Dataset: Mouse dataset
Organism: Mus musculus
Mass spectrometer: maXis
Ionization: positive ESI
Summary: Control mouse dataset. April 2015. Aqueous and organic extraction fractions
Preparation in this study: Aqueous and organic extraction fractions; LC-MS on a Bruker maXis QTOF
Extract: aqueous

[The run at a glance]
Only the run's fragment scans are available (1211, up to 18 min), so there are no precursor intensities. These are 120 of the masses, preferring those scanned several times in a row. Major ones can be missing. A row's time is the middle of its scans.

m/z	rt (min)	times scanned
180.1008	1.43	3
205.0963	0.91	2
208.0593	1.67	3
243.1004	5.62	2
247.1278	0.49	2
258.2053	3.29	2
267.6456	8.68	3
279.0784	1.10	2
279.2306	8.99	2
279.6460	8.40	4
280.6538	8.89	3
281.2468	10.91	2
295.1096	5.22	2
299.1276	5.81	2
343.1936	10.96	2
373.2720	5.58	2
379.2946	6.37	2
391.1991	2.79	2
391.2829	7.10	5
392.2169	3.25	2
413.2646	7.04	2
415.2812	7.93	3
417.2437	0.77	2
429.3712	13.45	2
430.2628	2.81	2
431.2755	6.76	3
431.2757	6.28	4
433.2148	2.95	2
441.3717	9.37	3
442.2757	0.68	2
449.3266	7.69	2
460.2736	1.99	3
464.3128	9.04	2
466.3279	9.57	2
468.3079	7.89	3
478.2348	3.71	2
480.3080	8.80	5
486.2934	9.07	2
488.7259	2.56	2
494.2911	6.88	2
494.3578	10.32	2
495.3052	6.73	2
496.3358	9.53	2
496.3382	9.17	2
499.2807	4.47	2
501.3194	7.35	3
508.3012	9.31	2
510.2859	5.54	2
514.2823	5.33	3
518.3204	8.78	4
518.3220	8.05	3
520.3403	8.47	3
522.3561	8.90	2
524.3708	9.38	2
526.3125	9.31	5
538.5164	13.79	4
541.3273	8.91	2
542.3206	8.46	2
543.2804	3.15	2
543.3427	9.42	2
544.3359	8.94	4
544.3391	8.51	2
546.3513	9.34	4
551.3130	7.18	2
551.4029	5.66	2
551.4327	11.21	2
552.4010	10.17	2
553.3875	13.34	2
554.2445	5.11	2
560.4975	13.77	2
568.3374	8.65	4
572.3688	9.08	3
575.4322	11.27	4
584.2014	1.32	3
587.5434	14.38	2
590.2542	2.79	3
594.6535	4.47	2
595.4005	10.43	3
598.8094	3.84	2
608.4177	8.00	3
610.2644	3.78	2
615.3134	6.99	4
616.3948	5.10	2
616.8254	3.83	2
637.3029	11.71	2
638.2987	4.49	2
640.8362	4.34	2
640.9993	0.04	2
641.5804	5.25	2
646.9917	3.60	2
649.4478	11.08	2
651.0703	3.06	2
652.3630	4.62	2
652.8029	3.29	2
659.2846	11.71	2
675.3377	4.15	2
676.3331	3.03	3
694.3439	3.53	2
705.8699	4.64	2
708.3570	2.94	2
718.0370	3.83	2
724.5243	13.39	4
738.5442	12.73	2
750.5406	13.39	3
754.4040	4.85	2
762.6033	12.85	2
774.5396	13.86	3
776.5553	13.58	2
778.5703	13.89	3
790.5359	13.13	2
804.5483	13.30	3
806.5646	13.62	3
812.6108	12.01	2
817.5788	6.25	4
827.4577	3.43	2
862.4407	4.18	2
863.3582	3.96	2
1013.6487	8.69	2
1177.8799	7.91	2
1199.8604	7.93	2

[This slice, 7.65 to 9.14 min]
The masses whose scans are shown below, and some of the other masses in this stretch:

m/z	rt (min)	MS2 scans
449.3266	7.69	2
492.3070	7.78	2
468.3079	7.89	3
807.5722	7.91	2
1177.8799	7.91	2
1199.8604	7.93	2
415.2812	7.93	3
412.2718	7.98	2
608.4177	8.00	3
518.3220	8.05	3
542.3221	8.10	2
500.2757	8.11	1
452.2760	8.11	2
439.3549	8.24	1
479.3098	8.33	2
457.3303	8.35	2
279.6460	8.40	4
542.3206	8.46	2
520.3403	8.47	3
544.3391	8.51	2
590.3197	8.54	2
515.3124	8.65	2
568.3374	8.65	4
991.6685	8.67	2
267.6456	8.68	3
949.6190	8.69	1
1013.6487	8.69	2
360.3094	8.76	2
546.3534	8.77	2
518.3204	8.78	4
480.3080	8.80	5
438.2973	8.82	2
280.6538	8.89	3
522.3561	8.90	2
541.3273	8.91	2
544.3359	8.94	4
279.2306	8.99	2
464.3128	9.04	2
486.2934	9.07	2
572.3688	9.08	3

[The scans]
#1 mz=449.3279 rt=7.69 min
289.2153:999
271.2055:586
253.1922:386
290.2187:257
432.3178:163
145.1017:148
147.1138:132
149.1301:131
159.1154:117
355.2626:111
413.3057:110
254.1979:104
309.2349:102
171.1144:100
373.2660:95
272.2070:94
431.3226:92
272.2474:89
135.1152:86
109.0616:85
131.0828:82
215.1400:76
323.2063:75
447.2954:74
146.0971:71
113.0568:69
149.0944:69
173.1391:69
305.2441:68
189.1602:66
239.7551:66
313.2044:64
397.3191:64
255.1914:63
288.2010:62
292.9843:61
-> Ion formula C27H45O5+; adduct and structure open. This scan alone may not settle the call. Estimated probability 0.91.
Peaks: m/z 413.3057 C27H41O3+; m/z 355.2626 C24H35O2+; m/z 289.2153 C19H29O2+; m/z 271.2055 C19H27O+; m/z 159.1154 C12H15+; m/z 145.1017 C11H13+
Structure candidates for C27H44O5 [M+H]+, most likely first: Paniculogenin, CC1COC2(OC3CC4C5CC(O)C6CC(O)CCC6(C)C5CCC4(C)C3C2C)C(O)C1: 0.13; CC1C2C(CC3C4CCC5CC(O)CC(O)C5(C)C4CCC32C)OC12CCC(C)(O)CO2: 0.08; CC1COC(C2(O)OC3CC4C5CCC6CC(O)CCC6(C)C5CC(O)C4(C)C3C2C)C1: 0.04; none of these: 0.75

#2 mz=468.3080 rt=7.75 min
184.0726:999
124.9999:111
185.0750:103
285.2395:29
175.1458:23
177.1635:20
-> Ion formula C22H47NO7P+; adduct and structure open. This scan alone may not settle the call. Estimated probability 0.96.
Peaks: m/z 184.0726 C5H15NO4P+; m/z 124.9999 C2H6O4P+

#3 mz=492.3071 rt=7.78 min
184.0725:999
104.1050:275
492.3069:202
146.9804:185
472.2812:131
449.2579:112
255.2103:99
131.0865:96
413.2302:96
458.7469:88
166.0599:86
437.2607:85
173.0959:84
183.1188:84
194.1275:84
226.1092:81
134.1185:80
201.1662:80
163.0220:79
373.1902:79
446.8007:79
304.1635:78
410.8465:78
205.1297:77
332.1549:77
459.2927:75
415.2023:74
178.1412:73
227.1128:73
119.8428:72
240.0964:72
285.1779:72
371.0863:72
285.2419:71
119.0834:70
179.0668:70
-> A weak lead: LPC 16:2, C24H46NO7P, [M+H]+. This scan alone may not settle the call. Estimated probability 0.57.
Peaks: m/z 492.3069 C24H47NO7P+ precursor; m/z 285.2419 C17H33O3+; m/z 255.2103 C19H27+; m/z 184.0725 C5H15NO4P+; m/z 173.0959 C12H13O+

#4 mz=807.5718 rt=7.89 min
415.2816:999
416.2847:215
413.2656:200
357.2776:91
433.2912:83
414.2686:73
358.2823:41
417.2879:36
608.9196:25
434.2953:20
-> Ion formula C48H80NaO8+; adduct and structure open. Estimated probability 1.00. Likely class: Steroids and steroid derivatives.

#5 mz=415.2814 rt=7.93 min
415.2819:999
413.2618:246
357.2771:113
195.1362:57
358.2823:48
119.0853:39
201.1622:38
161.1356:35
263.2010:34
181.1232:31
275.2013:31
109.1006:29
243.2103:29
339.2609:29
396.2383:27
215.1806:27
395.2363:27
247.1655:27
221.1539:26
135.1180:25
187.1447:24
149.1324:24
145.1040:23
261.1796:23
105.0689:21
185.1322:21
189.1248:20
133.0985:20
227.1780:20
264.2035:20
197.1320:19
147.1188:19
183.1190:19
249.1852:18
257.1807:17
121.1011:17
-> Ion formula C24H40NaO4+; adduct and structure open. Estimated probability 1.00. Likely class: Steroids and steroid derivatives.
Peaks: m/z 415.2819 C24H40NaO4+ precursor; m/z 275.2013 C18H27O2+; m/z 263.2010 C17H27O2+; m/z 249.1852 C16H25O2+; m/z 247.1655 C14H24NaO2+; m/z 243.2103 C18H27+; m/z 221.1539 C14H21O2+; m/z 197.1320 C15H17+; m/z 189.1248 C11H18NaO+; m/z 185.1322 C14H17+; m/z 149.1324 C11H17+; m/z 121.1011 C9H13+; m/z 119.0853 C9H11+; m/z 109.1006 C8H13+; m/z 105.0689 C8H9+

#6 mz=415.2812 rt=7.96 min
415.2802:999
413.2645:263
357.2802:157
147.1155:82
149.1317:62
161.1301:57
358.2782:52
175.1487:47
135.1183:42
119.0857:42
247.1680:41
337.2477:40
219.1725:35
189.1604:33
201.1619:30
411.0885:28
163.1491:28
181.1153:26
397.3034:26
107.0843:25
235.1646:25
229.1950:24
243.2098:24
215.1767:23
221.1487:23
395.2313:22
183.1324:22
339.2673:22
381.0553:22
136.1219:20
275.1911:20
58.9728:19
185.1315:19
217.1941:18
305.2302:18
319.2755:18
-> Ion formula C24H40NaO4+; adduct and structure open. Estimated probability 1.00. Likely class: Steroids and steroid derivatives.
Peaks: m/z 415.2802 C24H40NaO4+ precursor; m/z 357.2802 C24H37O2+; m/z 339.2673 C24H35O+; m/z 337.2477 C22H34NaO+; m/z 247.1680 C16H23O2+; m/z 243.2098 C18H27+; m/z 235.1646 C13H24NaO2+; m/z 229.1950 C17H25+; m/z 217.1941 C16H25+; m/z 185.1315 C14H17+; m/z 175.1487 C13H19+; m/z 149.1317 C11H17+; m/z 147.1155 C11H15+; m/z 119.0857 C9H11+; m/z 107.0843 C8H11+

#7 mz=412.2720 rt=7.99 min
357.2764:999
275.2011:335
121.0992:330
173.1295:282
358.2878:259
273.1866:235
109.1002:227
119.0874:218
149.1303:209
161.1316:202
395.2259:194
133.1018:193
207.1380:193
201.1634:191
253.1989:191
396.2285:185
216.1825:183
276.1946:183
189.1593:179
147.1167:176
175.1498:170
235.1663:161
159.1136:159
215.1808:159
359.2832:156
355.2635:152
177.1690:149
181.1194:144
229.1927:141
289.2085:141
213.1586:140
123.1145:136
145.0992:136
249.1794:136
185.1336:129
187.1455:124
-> Low-mass fragments fit 161.1316 C12H17+, 147.1167 C11H15+, 133.1018 C10H13+.

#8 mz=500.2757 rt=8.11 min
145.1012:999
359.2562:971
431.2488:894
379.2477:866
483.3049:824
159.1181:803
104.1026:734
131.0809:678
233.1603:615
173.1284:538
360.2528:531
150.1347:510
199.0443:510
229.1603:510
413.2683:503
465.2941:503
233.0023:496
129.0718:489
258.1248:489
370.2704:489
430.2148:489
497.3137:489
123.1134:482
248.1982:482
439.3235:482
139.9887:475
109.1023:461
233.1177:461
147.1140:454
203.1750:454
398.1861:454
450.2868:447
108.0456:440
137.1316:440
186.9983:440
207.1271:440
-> LPE 20:5, C25H42NO7P, [M+H]+; lysophosphatidylethanolamine by its class-specific fragments.
Peaks: m/z 430.2148 C24H33NO4P+; m/z 413.2683 C22H40NO4P+•; m/z 398.1861 C23H29NO3P+; m/z 360.2528 C22H34NO3+; m/z 359.2562 C23H35O3+; m/z 258.1248 C12H21NO3P+; m/z 233.1177 C14H17O3+; m/z 145.1012 C11H13+; m/z 137.1316 C10H17+

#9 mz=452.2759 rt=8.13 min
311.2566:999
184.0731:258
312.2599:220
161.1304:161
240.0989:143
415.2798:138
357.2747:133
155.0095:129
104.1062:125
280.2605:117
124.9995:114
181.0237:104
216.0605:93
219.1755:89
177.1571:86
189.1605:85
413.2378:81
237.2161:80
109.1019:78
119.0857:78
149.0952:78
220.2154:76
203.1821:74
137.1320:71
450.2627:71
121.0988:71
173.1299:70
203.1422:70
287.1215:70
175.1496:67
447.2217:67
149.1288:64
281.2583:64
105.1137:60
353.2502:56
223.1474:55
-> Ion formula C21H43NO7P+; adduct and structure open. Estimated probability 0.99.
Peaks: m/z 311.2566 C19H35O3+; m/z 240.0989 C8H19NO5P+; m/z 223.1474 C17H19+; m/z 203.1422 C14H19O+; m/z 184.0731 C5H15NO4P+; m/z 155.0095 C3H8O5P+; m/z 149.0952 C10H13O+; m/z 137.1320 C10H17+; m/z 124.9995 C2H6O4P+; m/z 119.0857 C9H11+; m/z 109.1019 C8H13+; m/z 104.1062 C5H14NO+

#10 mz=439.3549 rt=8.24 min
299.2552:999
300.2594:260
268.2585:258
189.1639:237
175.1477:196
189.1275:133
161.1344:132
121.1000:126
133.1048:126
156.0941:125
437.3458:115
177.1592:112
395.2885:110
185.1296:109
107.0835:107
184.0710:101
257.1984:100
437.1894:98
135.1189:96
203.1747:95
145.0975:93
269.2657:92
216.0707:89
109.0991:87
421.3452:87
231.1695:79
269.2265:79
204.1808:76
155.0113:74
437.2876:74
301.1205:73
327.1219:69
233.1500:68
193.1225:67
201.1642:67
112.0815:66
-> Tentative composition C30H47O2+. Much of the strong signal is not assigned to this ion.

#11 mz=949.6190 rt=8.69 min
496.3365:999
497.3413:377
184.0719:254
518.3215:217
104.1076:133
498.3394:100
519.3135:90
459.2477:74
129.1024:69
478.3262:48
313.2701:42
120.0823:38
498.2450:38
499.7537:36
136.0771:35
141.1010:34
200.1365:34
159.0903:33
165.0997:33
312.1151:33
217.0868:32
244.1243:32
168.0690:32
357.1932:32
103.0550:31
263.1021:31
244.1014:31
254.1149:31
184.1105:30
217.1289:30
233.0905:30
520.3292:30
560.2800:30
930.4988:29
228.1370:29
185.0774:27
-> Low-mass fragments fit 104.1076 C5H14NO+.

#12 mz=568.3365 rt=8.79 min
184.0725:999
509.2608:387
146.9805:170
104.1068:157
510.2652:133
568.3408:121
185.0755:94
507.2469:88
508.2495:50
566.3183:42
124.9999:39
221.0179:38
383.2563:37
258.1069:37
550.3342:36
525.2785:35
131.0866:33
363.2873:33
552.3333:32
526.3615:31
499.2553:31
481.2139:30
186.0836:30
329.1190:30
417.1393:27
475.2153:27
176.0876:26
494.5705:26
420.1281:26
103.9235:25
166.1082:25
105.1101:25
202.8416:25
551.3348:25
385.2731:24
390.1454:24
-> Tentative composition C28H52NNaO7P+. Estimated probability 0.74. Likely class: Glycerophospholipids.
Peaks: m/z 568.3408 C28H52NNaO7P+ precursor; m/z 509.2608 C25H43NaO7P+; m/z 146.9805 C2H5NaO4P+; m/z 104.1068 C5H14NO+

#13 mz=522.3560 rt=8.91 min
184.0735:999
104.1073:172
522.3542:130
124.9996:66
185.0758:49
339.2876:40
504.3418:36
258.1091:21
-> LPC 18:1, C26H52NO7P, [M+H]+; lysophosphatidylcholine by its class-specific fragments.
Peaks: m/z 522.3542 C26H53NO7P+ precursor; m/z 184.0735 C5H15NO4P+; m/z 124.9996 C2H6O4P+; m/z 104.1073 C5H14NO+

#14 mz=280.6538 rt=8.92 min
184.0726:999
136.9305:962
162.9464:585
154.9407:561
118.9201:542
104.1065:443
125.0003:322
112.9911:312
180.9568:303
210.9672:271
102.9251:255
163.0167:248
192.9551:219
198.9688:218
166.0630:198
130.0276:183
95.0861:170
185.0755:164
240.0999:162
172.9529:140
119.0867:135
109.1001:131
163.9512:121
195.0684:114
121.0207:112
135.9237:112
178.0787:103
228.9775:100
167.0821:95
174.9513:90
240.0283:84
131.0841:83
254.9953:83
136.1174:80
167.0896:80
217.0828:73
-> Reads as inorganic or metal-containing ion. Estimated probability 0.80.

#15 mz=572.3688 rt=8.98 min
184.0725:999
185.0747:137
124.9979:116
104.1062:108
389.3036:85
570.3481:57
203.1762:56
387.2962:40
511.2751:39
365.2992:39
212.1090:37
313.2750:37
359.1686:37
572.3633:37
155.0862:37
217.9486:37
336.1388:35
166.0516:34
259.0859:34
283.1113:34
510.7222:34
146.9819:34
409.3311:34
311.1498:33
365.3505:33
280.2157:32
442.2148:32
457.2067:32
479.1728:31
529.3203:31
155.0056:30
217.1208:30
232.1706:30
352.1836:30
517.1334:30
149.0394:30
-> Ion C30H55NO7P+, likely [M+H]+ of C30H54NO7P; structure open. Estimated probability 0.85. Likely class: Glycerophospholipids.
Peaks: m/z 572.3633 C30H55NO7P+ precursor; m/z 389.3036 C25H41O3+; m/z 184.0725 C5H15NO4P+; m/z 104.1062 C5H14NO+

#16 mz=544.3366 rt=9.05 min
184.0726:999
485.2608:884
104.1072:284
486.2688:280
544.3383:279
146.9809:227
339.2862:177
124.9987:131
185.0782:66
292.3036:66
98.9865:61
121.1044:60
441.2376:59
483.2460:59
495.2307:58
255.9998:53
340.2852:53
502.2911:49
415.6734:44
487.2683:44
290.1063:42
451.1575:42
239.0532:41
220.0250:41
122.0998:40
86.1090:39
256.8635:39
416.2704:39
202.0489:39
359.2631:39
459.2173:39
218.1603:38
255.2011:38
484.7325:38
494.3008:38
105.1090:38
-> Elutes with scan 13, and the two masses fit one molecule, C26H52NO7P, as [M+H]+ there and [M+Na]+ here. So this ion is probably C26H52NNaO7P+.
Peaks: m/z 544.3383 C26H52NNaO7P+ precursor; m/z 502.2911 C23H46NNaO7P+; m/z 485.2608 C23H43NaO7P+; m/z 441.2376 C21H39NaO6P+; m/z 146.9809 C2H5NaO4P+; m/z 104.1072 C5H14NO+

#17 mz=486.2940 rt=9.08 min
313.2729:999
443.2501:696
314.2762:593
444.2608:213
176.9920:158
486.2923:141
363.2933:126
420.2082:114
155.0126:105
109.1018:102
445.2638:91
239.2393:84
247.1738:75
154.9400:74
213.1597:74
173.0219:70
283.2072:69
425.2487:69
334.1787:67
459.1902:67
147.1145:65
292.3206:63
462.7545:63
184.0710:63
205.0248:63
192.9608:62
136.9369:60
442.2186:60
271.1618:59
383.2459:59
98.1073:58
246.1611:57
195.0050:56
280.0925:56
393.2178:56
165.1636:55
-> Tentative composition C23H46NNaO6P+. Estimated probability 0.60. Likely class: Glycerophospholipids.
Peaks: m/z 486.2923 C23H46NNaO6P+ precursor; m/z 443.2501 C21H41NaO6P+; m/z 334.1787 C15H29NO5P+; m/z 313.2729 C19H37O3+; m/z 176.9920 C3H7NaO5P+; m/z 165.1636 C12H21+; m/z 109.1018 C8H13+

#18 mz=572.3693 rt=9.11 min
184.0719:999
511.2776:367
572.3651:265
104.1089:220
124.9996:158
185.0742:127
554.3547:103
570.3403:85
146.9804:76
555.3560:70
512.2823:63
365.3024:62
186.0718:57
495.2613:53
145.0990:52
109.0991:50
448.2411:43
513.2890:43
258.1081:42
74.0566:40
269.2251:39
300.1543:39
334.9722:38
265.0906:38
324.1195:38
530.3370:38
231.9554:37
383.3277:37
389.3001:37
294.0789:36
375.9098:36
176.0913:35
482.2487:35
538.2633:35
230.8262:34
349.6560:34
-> Ion C30H55NO7P+, likely [M+H]+ of C30H54NO7P; structure open. Estimated probability 0.81. Likely class: Glycerophospholipids.
Peaks: m/z 572.3651 C30H55NO7P+ precursor; m/z 365.3024 C23H41O3+; m/z 258.1081 C8H21NO6P+; m/z 184.0719 C5H15NO4P+; m/z 124.9996 C2H6O4P+

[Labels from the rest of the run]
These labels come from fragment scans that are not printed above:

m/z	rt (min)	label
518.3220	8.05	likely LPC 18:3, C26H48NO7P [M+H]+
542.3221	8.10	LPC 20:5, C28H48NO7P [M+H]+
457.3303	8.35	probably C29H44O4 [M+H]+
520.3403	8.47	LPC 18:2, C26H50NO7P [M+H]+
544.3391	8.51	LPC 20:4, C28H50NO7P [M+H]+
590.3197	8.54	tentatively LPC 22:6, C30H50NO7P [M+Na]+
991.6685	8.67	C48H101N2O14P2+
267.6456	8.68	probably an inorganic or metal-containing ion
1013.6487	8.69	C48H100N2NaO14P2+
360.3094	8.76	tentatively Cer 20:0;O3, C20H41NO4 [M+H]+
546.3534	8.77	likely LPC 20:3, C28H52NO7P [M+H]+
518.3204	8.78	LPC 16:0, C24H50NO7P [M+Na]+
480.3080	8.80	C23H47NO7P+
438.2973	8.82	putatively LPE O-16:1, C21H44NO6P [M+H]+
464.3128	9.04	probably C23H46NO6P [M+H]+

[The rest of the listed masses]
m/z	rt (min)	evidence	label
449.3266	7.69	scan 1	probably C27H45O5+
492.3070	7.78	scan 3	tentatively LPC 16:2, C24H46NO7P [M+H]+
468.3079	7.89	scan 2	probably C22H47NO7P+
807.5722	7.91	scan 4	C48H80NaO8+
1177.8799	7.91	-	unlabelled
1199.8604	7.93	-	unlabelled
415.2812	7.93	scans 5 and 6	C24H40NaO4+
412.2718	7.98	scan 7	unlabelled
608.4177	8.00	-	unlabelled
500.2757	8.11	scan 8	LPE 20:5, C25H42NO7P [M+H]+
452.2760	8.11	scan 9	C21H43NO7P+
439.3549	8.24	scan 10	tentatively C30H47O2+ (the spectrum may be mixed)
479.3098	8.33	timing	probably [M+Na]+ of the molecule that gives 457.3303 (C29H44O4)
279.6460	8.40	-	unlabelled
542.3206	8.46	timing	probably [M+Na]+ of the molecule that gives 520.3403 (LPC 18:2)
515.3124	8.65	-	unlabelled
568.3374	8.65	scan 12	tentatively C28H52NNaO7P+
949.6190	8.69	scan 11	unlabelled
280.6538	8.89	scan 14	probably an inorganic or metal-containing ion
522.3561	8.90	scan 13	LPC 18:1, C26H52NO7P [M+H]+
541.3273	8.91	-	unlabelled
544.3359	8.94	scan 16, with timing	probably [M+Na]+ of the molecule that gives 522.3561 (LPC 18:1)
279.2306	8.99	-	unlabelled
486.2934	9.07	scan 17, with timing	probably [M+Na]+ of the molecule that gives 464.3128 (C23H46NO6P)
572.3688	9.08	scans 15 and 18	probably C30H54NO7P [M+H]+

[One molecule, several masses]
- At 8.35 min, 2 masses probably come from one molecule, C29H44O4: 457.3303 [M+H]+ and 479.3098 [M+Na]+.
- At 8.47 min, 2 masses probably come from one molecule, LPC 18:2 (C26H50NO7P): 520.3403 [M+H]+ and 542.3206 [M+Na]+.
- At 8.90 min, 2 masses probably come from one molecule, LPC 18:1 (C26H52NO7P): 522.3561 [M+H]+ and 544.3359 [M+Na]+.
- At 9.04 min, 2 masses probably come from one molecule, C23H46NO6P: 464.3128 [M+H]+ and 486.2934 [M+Na]+.